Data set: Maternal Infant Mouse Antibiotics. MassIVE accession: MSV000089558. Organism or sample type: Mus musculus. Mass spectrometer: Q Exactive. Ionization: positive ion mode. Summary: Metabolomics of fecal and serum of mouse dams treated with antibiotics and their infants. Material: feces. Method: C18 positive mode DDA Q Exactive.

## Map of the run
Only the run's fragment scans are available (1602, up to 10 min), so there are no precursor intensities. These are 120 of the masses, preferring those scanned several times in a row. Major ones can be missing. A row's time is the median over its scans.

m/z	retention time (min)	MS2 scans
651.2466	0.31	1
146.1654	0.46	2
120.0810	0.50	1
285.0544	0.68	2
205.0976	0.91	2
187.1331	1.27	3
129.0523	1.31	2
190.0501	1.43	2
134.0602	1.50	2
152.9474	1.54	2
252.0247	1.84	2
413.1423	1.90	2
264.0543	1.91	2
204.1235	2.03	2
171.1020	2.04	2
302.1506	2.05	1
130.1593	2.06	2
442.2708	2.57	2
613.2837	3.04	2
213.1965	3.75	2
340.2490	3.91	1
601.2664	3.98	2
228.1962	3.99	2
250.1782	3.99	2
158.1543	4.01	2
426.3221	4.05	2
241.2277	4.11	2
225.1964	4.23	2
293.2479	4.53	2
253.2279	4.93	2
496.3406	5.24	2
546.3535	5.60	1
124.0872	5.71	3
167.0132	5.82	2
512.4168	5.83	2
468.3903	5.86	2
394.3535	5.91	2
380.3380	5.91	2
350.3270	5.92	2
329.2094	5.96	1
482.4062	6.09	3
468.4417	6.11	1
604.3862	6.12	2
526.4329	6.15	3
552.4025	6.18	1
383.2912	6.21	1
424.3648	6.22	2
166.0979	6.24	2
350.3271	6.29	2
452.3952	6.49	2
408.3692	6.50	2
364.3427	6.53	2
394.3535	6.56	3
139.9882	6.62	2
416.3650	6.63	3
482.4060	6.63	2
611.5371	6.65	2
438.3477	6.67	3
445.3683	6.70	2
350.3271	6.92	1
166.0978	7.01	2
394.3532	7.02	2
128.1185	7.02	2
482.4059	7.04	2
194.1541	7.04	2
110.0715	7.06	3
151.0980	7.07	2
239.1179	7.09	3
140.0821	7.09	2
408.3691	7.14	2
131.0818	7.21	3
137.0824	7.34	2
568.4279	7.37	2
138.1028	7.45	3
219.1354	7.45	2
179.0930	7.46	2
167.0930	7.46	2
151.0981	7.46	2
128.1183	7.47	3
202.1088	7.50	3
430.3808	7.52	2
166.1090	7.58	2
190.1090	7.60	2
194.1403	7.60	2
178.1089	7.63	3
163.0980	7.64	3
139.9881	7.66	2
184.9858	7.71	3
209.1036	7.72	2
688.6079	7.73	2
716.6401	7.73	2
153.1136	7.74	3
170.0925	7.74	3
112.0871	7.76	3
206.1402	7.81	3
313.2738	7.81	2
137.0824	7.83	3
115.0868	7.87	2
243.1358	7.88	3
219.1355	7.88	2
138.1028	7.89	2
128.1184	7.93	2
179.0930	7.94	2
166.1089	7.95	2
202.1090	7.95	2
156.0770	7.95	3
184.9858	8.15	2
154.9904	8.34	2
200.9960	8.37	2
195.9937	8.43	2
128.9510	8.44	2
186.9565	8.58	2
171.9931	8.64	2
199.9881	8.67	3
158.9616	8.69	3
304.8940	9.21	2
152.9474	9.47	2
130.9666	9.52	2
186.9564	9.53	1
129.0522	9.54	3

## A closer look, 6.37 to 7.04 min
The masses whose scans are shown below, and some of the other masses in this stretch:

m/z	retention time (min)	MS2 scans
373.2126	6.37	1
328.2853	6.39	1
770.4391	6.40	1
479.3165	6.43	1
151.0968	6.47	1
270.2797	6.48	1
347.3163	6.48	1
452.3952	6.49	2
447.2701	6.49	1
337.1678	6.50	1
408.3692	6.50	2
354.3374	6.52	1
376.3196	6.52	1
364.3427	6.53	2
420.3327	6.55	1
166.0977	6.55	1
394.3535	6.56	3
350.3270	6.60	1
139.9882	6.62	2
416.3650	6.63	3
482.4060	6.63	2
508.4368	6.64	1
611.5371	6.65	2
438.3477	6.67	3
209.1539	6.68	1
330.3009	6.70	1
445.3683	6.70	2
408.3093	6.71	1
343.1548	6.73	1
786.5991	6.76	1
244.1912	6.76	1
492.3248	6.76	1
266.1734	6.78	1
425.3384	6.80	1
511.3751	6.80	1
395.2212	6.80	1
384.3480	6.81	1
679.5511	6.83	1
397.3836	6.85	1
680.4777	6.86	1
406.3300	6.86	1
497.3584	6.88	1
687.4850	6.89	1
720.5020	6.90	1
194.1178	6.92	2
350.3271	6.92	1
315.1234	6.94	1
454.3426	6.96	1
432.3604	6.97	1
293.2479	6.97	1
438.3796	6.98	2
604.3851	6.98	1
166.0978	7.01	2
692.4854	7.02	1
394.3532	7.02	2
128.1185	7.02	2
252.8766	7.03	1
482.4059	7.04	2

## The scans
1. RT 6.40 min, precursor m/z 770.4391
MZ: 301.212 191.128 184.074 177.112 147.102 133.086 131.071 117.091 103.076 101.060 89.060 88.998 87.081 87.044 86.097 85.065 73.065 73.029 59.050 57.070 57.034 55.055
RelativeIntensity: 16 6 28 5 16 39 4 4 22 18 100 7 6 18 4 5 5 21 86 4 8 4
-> By mass alone: 147.102 C7H15O3+, 133.086 C6H13O3+, 103.076 C5H11O2+, 101.060 C5H9O2+, 89.060 C4H9O2+, 87.081 C5H11O+, 87.044 C4H7O2+, 85.065 C5H9O+, 73.029 C3H5O2+. Possible markers: 133.086 (polyethylene glycol unit), 89.060 (polyethylene glycol unit). Formula: undetermined. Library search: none.

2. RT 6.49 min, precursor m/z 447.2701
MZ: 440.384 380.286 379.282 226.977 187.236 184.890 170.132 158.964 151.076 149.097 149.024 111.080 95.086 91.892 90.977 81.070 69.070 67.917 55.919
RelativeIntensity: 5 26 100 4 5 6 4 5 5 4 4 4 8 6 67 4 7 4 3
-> By mass alone: 95.086 C7H11+, 69.070 C5H9+. Formula: undetermined. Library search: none.

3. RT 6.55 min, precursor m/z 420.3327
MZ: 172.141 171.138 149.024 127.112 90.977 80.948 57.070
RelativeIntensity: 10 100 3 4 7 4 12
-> Likely Triethylene glycol bis(2-ethylhexanoate), CCCCC(CC)C(=O)OCCOCCOCCOC(=O)C(CC)CCCC (C22H42O6, [M+NH4]+).
Candidates for C22H42O6 [M+NH4]+, with the chance of each: Triethylene glycol bis(2-ethylhexanoate), CCCCC(CC)C(=O)OCCOCCOCCOC(=O)C(CC)CCCC 84%; none of these 16%
Assigned peaks: 57.070 C4H9+; 171.138 C10H19O2+

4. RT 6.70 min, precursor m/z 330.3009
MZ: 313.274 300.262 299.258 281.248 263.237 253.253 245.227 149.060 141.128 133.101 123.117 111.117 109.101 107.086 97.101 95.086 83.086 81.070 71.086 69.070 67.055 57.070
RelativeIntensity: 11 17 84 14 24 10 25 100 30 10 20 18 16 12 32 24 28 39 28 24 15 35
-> Ion formula C19H40NO3+; adduct and structure open. Class: Fatty Acyls.
Assigned peaks: 57.070 C4H9+; 67.055 C5H7+; 69.070 C5H9+; 71.086 C5H11+; 81.070 C6H9+; 83.086 C6H11+; 95.086 C7H11+; 97.101 C7H13+; 107.086 C8H11+; 109.101 C8H13+; 111.117 C8H15+; 123.117 C9H15+; 133.101 C10H13+; 141.128 C9H17O+; 245.227 C18H29+; 253.253 C17H33O+ (loss of C2H7NO2); 263.237 C18H31O+; 281.248 C18H33O2+; 299.258 C18H35O3+ (loss of CH5N); 313.274 C19H37O3+ (loss of NH3)

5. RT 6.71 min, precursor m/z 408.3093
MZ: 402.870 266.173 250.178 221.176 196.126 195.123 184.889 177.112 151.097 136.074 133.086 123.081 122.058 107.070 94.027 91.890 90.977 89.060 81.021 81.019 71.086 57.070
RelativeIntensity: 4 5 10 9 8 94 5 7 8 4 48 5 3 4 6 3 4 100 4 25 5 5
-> Ion formula probably C22H43NNaO4+.
Assigned peaks: 57.070 C4H9+; 71.086 C5H11+; 94.027 C3H5NNaO+; 107.070 C4H11O3+; 123.081 C8H11O+; 136.074 C6H11NNaO+; 151.097 C6H15O4+; 221.176 C11H25O4+; 250.178 C13H25NNaO2+; 266.173 C13H25NNaO3+

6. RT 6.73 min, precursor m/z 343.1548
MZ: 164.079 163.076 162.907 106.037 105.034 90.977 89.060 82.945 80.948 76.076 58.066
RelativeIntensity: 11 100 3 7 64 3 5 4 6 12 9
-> [M+H]+ of C20H22O5; best candidate, uncertain: Di(propylene glycol) dibenzoate, CC(COCC(C)OC(=O)c1ccccc1)OC(=O)c1ccccc1. Class: Benzene and substituted derivatives.
Candidates for C20H22O5 [M+H]+, with the chance of each: Di(propylene glycol) dibenzoate, CC(COCC(C)OC(=O)c1ccccc1)OC(=O)c1ccccc1 59%; 2-(2-benzoyloxypropoxy)propyl benzoate, CC(COC(=O)c1ccccc1)OCC(C)OC(=O)c1ccccc1 11%; 3-(3-benzoyloxypropoxy)propyl benzoate, O=C(OCCCOCCCOC(=O)c1ccccc1)c1ccccc1 10%; 2-(1-benzoyloxypropan-2-yloxy)propyl benzoate, CC(COC(=O)c1ccccc1)OC(C)COC(=O)c1ccccc1 9%; none of these 11%
Assigned peaks: 105.034 C7H5O+; 163.076 C10H11O2+

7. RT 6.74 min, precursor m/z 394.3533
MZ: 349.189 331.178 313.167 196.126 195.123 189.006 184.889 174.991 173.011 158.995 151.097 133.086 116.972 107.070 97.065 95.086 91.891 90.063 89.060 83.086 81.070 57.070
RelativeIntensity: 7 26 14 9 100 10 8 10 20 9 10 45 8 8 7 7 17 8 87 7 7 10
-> C21H48NO5+; most likely C21H44O5 as [M+NH4]+. No structure assigned.
Candidates for C21H44O5 [M+NH4]+, with the chance of each: 2-[2-[2-(2-tridecoxyethoxy)ethoxy]ethoxy]ethanol, CCCCCCCCCCCCCOCCOCCOCCOCCO 8%; 2-[2-[2-(2-tridecan-7-yloxyethoxy)ethoxy]ethoxy]ethanol, CCCCCCC(CCCCCC)OCCOCCOCCOCCO 5%; CCCCCCCCCCCC(C)OCCOCCOCCOCCO (in silico) 5%; none of these 82%
Assigned peaks: 57.070 C4H9+; 81.070 C6H9+; 83.086 C6H11+; 95.086 C7H11+; 97.065 C6H9O+; 107.070 C4H11O3+; 151.097 C6H15O4+; 195.123 C8H19O5+

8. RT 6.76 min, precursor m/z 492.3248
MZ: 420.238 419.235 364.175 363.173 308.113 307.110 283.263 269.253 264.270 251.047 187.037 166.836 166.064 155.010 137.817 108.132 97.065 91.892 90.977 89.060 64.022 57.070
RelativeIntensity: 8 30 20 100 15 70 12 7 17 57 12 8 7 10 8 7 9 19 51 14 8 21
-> Tentatively bis(2,4-ditert-butylphenyl) hydrogen phosphate, CC(C)(C)c1ccc(OP(=O)(O)Oc2ccc(C(C)(C)C)cc2C(C)(C)C)c(C(C)(C)C)c1 or a related isomer (C28H43O4P, [M+NH4]+). Class: Organic phosphoric acids and derivatives.
Candidates for C28H43O4P [M+NH4]+, with the chance of each: bis(2,4-ditert-butylphenyl) hydrogen phosphate, CC(C)(C)c1ccc(OP(=O)(O)Oc2ccc(C(C)(C)C)cc2C(C)(C)C)c(C(C)(C)C)c1 48%; bis(2,6-ditert-butylphenyl) hydrogen phosphate, CC(C)(C)c1cccc(C(C)(C)C)c1OP(=O)(O)Oc1c(C(C)(C)C)cccc1C(C)(C)C 4%; bis(3,5-ditert-butylphenyl) hydrogen phosphate, CC(C)(C)c1cc(OP(=O)(O)Oc2cc(C(C)(C)C)cc(C(C)(C)C)c2)cc(C(C)(C)C)c1 3%; none of these 45%
Assigned peaks: 57.070 C4H9+; 97.065 C6H9O+; 166.064 C5H13NO3P+; 251.047 C12H12O4P+; 264.270 C18H34N+; 307.110 C16H20O4P+; 363.173 C20H28O4P+; 419.235 C24H36O4P+ (loss of C4H11N)

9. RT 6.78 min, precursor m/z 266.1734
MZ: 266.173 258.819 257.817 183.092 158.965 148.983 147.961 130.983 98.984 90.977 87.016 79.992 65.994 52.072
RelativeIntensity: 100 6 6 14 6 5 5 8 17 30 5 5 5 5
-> Ion formula C13H25NNaO3+; adduct and structure open. This ion alone may not settle the call.

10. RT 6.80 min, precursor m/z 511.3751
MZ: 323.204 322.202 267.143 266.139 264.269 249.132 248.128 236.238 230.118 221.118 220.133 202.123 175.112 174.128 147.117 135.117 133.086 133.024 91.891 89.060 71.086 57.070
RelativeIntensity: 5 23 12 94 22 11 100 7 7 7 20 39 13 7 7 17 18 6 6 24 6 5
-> Ion formula probably C28H51N2O6+. This ion alone may not settle the call.
Assigned peaks: 57.070 C4H9+; 71.086 C5H11+; 133.024 C3H5N2O4+; 135.117 C10H15+; 147.117 C11H15+; 174.128 C12H16N+; 175.112 C12H15O+; 202.123 C13H16NO+; 220.133 C13H18NO2+; 221.118 C13H17O3+; 230.118 C14H16NO2+; 236.238 C16H30N+; 248.128 C14H18NO3+; 264.269 C18H34N+; 266.139 C14H20NO4+; 322.202 C18H28NO4+

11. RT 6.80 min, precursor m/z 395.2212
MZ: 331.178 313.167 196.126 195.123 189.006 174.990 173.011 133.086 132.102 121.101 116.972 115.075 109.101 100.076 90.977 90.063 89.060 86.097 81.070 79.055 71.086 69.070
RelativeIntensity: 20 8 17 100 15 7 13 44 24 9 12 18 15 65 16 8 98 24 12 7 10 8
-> By mass alone: 133.086 C6H13O3+, 132.102 C6H14NO2+, 121.101 C9H13+, 115.075 C6H11O2+, 109.101 C8H13+, 100.076 C5H10NO+, 89.060 C4H9O2+, 86.097 C5H12N+, 81.070 C6H9+, 79.055 C6H7+, 71.086 C5H11+, 69.070 C5H9+. Possible markers: 133.086 (polyethylene glycol unit), 89.060 (polyethylene glycol unit), 86.097 (leucine or isoleucine immonium). Formula: undetermined. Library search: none.

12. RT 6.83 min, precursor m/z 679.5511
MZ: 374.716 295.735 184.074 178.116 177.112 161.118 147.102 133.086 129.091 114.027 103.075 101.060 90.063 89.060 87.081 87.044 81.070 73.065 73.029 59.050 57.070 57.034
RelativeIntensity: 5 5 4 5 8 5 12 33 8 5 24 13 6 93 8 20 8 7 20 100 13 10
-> By mass alone: 161.118 C8H17O3+, 147.102 C7H15O3+, 133.086 C6H13O3+, 129.091 C7H13O2+, 103.075 C5H11O2+, 101.060 C5H9O2+, 89.060 C4H9O2+, 87.081 C5H11O+, 87.044 C4H7O2+, 81.070 C6H9+, 73.065 C4H9O+, 73.029 C3H5O2+, 59.050 C3H7O+, 57.070 C4H9+, 57.034 C3H5O+. Possible markers: 133.086 (polyethylene glycol unit), 89.060 (polyethylene glycol unit). Formula: undetermined. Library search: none.

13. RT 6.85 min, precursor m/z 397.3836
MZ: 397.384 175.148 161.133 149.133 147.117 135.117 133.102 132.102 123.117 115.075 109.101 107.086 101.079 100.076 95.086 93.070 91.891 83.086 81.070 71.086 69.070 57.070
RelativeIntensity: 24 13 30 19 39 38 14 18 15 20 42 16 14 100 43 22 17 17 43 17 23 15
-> Ion formula probably C29H49+. Class: Steroids and steroid derivatives.
Assigned peaks: 57.070 C4H9+; 69.070 C5H9+; 71.086 C5H11+; 81.070 C6H9+; 83.086 C6H11+; 93.070 C7H9+; 95.086 C7H11+; 107.086 C8H11+; 109.101 C8H13+; 123.117 C9H15+; 133.102 C10H13+; 135.117 C10H15+; 147.117 C11H15+; 149.133 C11H17+; 161.133 C12H17+; 175.148 C13H19+; 397.384 precursor

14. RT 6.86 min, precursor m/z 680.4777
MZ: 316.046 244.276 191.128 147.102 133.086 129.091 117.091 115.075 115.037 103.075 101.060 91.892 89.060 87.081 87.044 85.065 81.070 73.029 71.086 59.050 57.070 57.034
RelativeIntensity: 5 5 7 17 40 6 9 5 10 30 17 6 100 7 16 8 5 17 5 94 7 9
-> Ranked ion formulas (unconfirmed): C35H70NO9S+, score 0.82. Under C35H70NO9S+: assigned product ions: 191.128 C9H19O4+, 147.102 C7H15O3+, 129.091 C7H13O2+, 117.091 C6H13O2+, 115.075 C6H11O2+, 103.075 C5H11O2+, 101.060 C5H9O2+, 87.081 C5H11O+, 87.044 C4H7O2+, 85.065 C5H9O+, 81.070 C6H9+, 73.029 C3H5O2+, 71.086 C5H11+, 59.050 C3H7O+, 57.070 C4H9+, 57.034 C3H5O+. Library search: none.

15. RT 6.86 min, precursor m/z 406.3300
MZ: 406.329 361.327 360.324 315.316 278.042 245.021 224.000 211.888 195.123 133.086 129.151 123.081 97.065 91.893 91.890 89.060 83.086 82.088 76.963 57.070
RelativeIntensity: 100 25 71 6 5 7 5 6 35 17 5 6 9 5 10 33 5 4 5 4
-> C23H45NNaO3+; most likely C23H45NO3 as [M+Na]+. No structure assigned. This ion alone may not settle the call.
Assigned peaks: 57.070 C4H9+; 83.086 C6H11+; 97.065 C6H9O+; 123.081 C8H11O+; 360.324 C22H43NNaO+ (loss of CH2O2); 406.329 precursor

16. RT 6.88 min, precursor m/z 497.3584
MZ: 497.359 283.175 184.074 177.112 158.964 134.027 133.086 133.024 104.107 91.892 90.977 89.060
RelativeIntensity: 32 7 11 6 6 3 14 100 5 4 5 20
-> By mass alone: 133.086 C6H13O3+, 104.107 C5H14NO+, 89.060 C4H9O2+. Possible markers: 89.060 (polyethylene glycol unit). Formula: undetermined. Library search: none.

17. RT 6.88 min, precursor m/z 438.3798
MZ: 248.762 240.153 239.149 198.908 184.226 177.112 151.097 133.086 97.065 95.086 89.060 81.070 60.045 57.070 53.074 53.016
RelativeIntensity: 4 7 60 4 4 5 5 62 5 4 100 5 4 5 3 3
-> C23H52NO6+; most likely C23H48O6 as [M+NH4]+. No structure assigned. Class: Organooxygen compounds.
Candidates for C23H48O6 [M+NH4]+, with the chance of each: 2-[2-[2-[2-(2-tridecoxyethoxy)ethoxy]ethoxy]ethoxy]ethanol, CCCCCCCCCCCCCOCCOCCOCCOCCOCCO 13%; CCCCCCCCCCCC(C)OCCOCCOCCOCCOCCO (in silico) 8%; CCCCCCCC(CCCCC)OCCOCCOCCOCCOCCO 3%; none of these 76%
Assigned peaks: 57.070 C4H9+; 81.070 C6H9+; 95.086 C7H11+; 97.065 C6H9O+; 151.097 C6H15O4+; 239.149 C10H23O6+

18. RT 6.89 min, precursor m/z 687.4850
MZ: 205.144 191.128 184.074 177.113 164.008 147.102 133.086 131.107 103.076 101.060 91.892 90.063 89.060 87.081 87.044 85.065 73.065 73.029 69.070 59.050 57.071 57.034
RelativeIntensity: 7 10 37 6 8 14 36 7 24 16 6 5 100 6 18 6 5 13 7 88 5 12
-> By mass alone: 147.102 C7H15O3+, 133.086 C6H13O3+, 131.107 C7H15O2+, 103.076 C5H11O2+, 101.060 C5H9O2+, 89.060 C4H9O2+, 87.081 C5H11O+, 87.044 C4H7O2+, 85.065 C5H9O+, 73.029 C3H5O2+, 69.070 C5H9+, 59.050 C3H7O+, 57.034 C3H5O+. Possible markers: 133.086 (polyethylene glycol unit), 89.060 (polyethylene glycol unit). Formula: undetermined. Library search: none.

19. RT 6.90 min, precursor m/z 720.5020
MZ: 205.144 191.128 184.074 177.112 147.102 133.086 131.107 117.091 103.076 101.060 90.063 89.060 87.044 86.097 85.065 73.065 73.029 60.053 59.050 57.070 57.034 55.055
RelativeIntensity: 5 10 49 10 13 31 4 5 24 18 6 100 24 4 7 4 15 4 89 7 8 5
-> By mass alone: 147.102 C7H15O3+, 133.086 C6H13O3+, 117.091 C6H13O2+, 103.076 C5H11O2+, 101.060 C5H9O2+, 89.060 C4H9O2+, 87.044 C4H7O2+, 85.065 C5H9O+, 73.029 C3H5O2+, 59.050 C3H7O+, 57.034 C3H5O+. Possible markers: 133.086 (polyethylene glycol unit), 89.060 (polyethylene glycol unit). Formula: undetermined. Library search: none.

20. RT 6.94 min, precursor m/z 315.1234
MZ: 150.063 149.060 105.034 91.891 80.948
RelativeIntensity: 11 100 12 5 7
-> Ion formula probably C18H19O5+. This ion alone may not settle the call.
Assigned peaks: 105.034 C7H5O+; 149.060 C9H9O2+

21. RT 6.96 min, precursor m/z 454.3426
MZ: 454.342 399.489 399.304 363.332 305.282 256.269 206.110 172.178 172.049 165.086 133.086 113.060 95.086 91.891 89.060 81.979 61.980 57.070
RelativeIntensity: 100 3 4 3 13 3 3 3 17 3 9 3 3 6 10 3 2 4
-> By mass alone: 133.086 C6H13O3+, 113.060 C6H9O2+, 95.086 C7H11+, 89.060 C4H9O2+, 57.070 C4H9+. Possible markers: 133.086 (polyethylene glycol unit), 89.060 (polyethylene glycol unit). Formula: undetermined. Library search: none.

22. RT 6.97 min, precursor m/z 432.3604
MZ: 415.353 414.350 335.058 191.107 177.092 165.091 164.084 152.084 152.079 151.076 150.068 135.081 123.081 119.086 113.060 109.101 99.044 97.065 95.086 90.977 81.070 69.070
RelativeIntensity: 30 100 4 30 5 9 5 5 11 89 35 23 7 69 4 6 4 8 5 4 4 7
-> Losses from the precursor: H2O to 414.350. By mass alone: 165.091 C10H13O2+, 151.076 C9H11O2+, 135.081 C9H11O+, 123.081 C8H11O+, 119.086 C9H11+, 109.101 C8H13+, 97.065 C6H9O+, 69.070 C5H9+. Ranked ion formulas (unconfirmed): C24H51NO3P+, score 0.18; C26H46N3O2+, score 0.12. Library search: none.

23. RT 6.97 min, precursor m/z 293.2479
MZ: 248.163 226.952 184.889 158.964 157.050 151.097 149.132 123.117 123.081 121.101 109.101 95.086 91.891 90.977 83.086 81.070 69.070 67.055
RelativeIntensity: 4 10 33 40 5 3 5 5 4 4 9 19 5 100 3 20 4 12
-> Ion formula C19H33O2+; adduct and structure open. Some main peaks are unassigned, so the spectrum may be mixed.

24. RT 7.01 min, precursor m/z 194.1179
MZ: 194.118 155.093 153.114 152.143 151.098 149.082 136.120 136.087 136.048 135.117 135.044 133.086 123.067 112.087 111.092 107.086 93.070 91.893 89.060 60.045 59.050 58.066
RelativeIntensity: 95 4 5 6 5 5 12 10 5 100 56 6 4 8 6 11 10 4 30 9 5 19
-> Ion formula probably C11H16NO2+. This scan alone may not settle the call.
Candidates, with the chance of each: (3-carboxyphenyl)methyl-trimethylazanium, C[N+](C)(C)Cc1cccc(C(=O)O)c1 as [M]+ 24%; (4-carboxyphenyl)methyl-trimethylazanium, C[N+](C)(C)Cc1ccc(C(=O)O)cc1 as [M]+ 13%; 1,3-Benzodioxolylbutanamine, CCC(N)Cc1ccc2c(c1)OCO2 as [M+H]+ 5%; none of these 58%
Assigned peaks: 58.066 C3H8N+; 59.050 C3H7O+; 60.045 C2H6NO+; 93.070 C7H9+; 107.086 C8H11+ (loss of C3H5NO2); 135.044 C8H7O2+ (loss of C3H9N); 135.117 C10H15+ (loss of CHNO2); 194.118 precursor

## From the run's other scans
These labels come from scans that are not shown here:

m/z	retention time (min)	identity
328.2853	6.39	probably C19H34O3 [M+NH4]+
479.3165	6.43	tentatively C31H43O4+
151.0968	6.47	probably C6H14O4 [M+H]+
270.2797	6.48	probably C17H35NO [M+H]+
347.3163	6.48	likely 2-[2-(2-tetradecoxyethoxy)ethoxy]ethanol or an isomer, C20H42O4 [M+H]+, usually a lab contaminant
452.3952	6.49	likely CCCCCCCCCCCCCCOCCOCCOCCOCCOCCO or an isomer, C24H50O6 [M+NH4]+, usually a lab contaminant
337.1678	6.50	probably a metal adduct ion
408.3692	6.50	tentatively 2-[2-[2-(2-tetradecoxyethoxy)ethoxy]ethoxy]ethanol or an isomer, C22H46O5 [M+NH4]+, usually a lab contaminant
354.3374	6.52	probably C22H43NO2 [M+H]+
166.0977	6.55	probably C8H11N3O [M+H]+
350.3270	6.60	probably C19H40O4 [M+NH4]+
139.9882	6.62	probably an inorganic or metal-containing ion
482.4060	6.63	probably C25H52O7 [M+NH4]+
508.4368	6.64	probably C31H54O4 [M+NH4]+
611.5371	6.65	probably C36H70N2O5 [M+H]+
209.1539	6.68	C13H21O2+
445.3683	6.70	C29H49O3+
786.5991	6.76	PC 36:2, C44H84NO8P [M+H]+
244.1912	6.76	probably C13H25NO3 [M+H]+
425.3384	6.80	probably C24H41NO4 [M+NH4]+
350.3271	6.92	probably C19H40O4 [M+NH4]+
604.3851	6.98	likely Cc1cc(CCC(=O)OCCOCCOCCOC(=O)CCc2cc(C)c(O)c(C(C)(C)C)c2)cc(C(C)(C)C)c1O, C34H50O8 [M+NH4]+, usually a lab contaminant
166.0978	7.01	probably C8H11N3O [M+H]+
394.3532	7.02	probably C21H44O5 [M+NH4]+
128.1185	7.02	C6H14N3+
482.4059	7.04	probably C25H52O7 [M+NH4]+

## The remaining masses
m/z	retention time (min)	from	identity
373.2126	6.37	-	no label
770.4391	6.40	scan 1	no label
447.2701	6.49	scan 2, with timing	probably [M+2Na-H]+ of the molecule that gives 420.3327 (likely Triethylene glycol bis(2-ethylhexanoate)), usually a lab contaminant
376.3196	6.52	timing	probably [M+Na]+ of the molecule that gives 354.3374 (C22H43NO2)
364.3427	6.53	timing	probably [M+NH4]+ of the molecule that gives 347.3163 (likely 2-[2-(2-tetradecoxyethoxy)ethoxy]ethanol or an isomer), usually a lab contaminant
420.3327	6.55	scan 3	likely Triethylene glycol bis(2-ethylhexanoate), C22H42O6 [M+NH4]+, usually a lab contaminant
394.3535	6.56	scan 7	probably C21H44O5 [M+NH4]+
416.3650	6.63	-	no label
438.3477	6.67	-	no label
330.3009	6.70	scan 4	C19H40NO3+
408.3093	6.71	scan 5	tentatively C22H43NNaO4+
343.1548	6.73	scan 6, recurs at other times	tentatively Di(propylene glycol) dibenzoate, C20H22O5 [M+H]+, usually a lab contaminant (perhaps background, or a peak's tail)
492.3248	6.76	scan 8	tentatively bis(2,4-ditert-butylphenyl) hydrogen phosphate or an isomer, C28H43O4P [M+NH4]+, usually a lab contaminant
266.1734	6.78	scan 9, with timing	probably [M+Na]+ of the molecule that gives 244.1912 (C13H25NO3)
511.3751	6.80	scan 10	tentatively C28H51N2O6+
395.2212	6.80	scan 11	no label
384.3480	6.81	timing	probably [M+H]+ of the molecule that gives 406.3300 (C23H45NO3)
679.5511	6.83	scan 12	no label
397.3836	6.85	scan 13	tentatively C29H49+
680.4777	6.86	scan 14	no label
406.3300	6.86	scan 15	probably C23H45NO3 [M+Na]+
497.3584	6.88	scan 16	no label
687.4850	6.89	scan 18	no label
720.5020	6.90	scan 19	no label
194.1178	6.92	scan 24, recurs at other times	tentatively C11H16NO2+ (perhaps background, or a peak's tail)
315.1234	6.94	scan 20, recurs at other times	tentatively C18H19O5+ (perhaps background, or a peak's tail)
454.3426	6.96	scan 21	no label
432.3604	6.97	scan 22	no label
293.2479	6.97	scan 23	probably C19H33O2+ (the spectrum may be mixed)
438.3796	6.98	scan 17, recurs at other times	probably C23H48O6 [M+NH4]+ (perhaps background, or a peak's tail)
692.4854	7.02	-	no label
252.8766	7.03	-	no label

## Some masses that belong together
- At 6.48 min, 2 masses probably come from one molecule, likely 2-[2-(2-tetradecoxyethoxy)ethoxy]ethanol or an isomer (C20H42O4), usually a lab contaminant: 347.3163 [M+H]+ and 364.3427 [M+NH4]+.
- At 6.52 min, 2 masses probably come from one molecule, C22H43NO2: 354.3374 [M+H]+ and 376.3196 [M+Na]+.
- At 6.55 min, 2 masses probably come from one molecule, likely Triethylene glycol bis(2-ethylhexanoate) (C22H42O6), usually a lab contaminant: 420.3327 [M+NH4]+ and 447.2701 [M+2Na-H]+.
- At 6.76 min, 2 masses probably come from one molecule, C13H25NO3: 244.1912 [M+H]+ and 266.1734 [M+Na]+.
- At 6.86 min, 2 masses probably come from one molecule, C23H45NO3: 406.3300 [M+Na]+ and 384.3480 [M+H]+.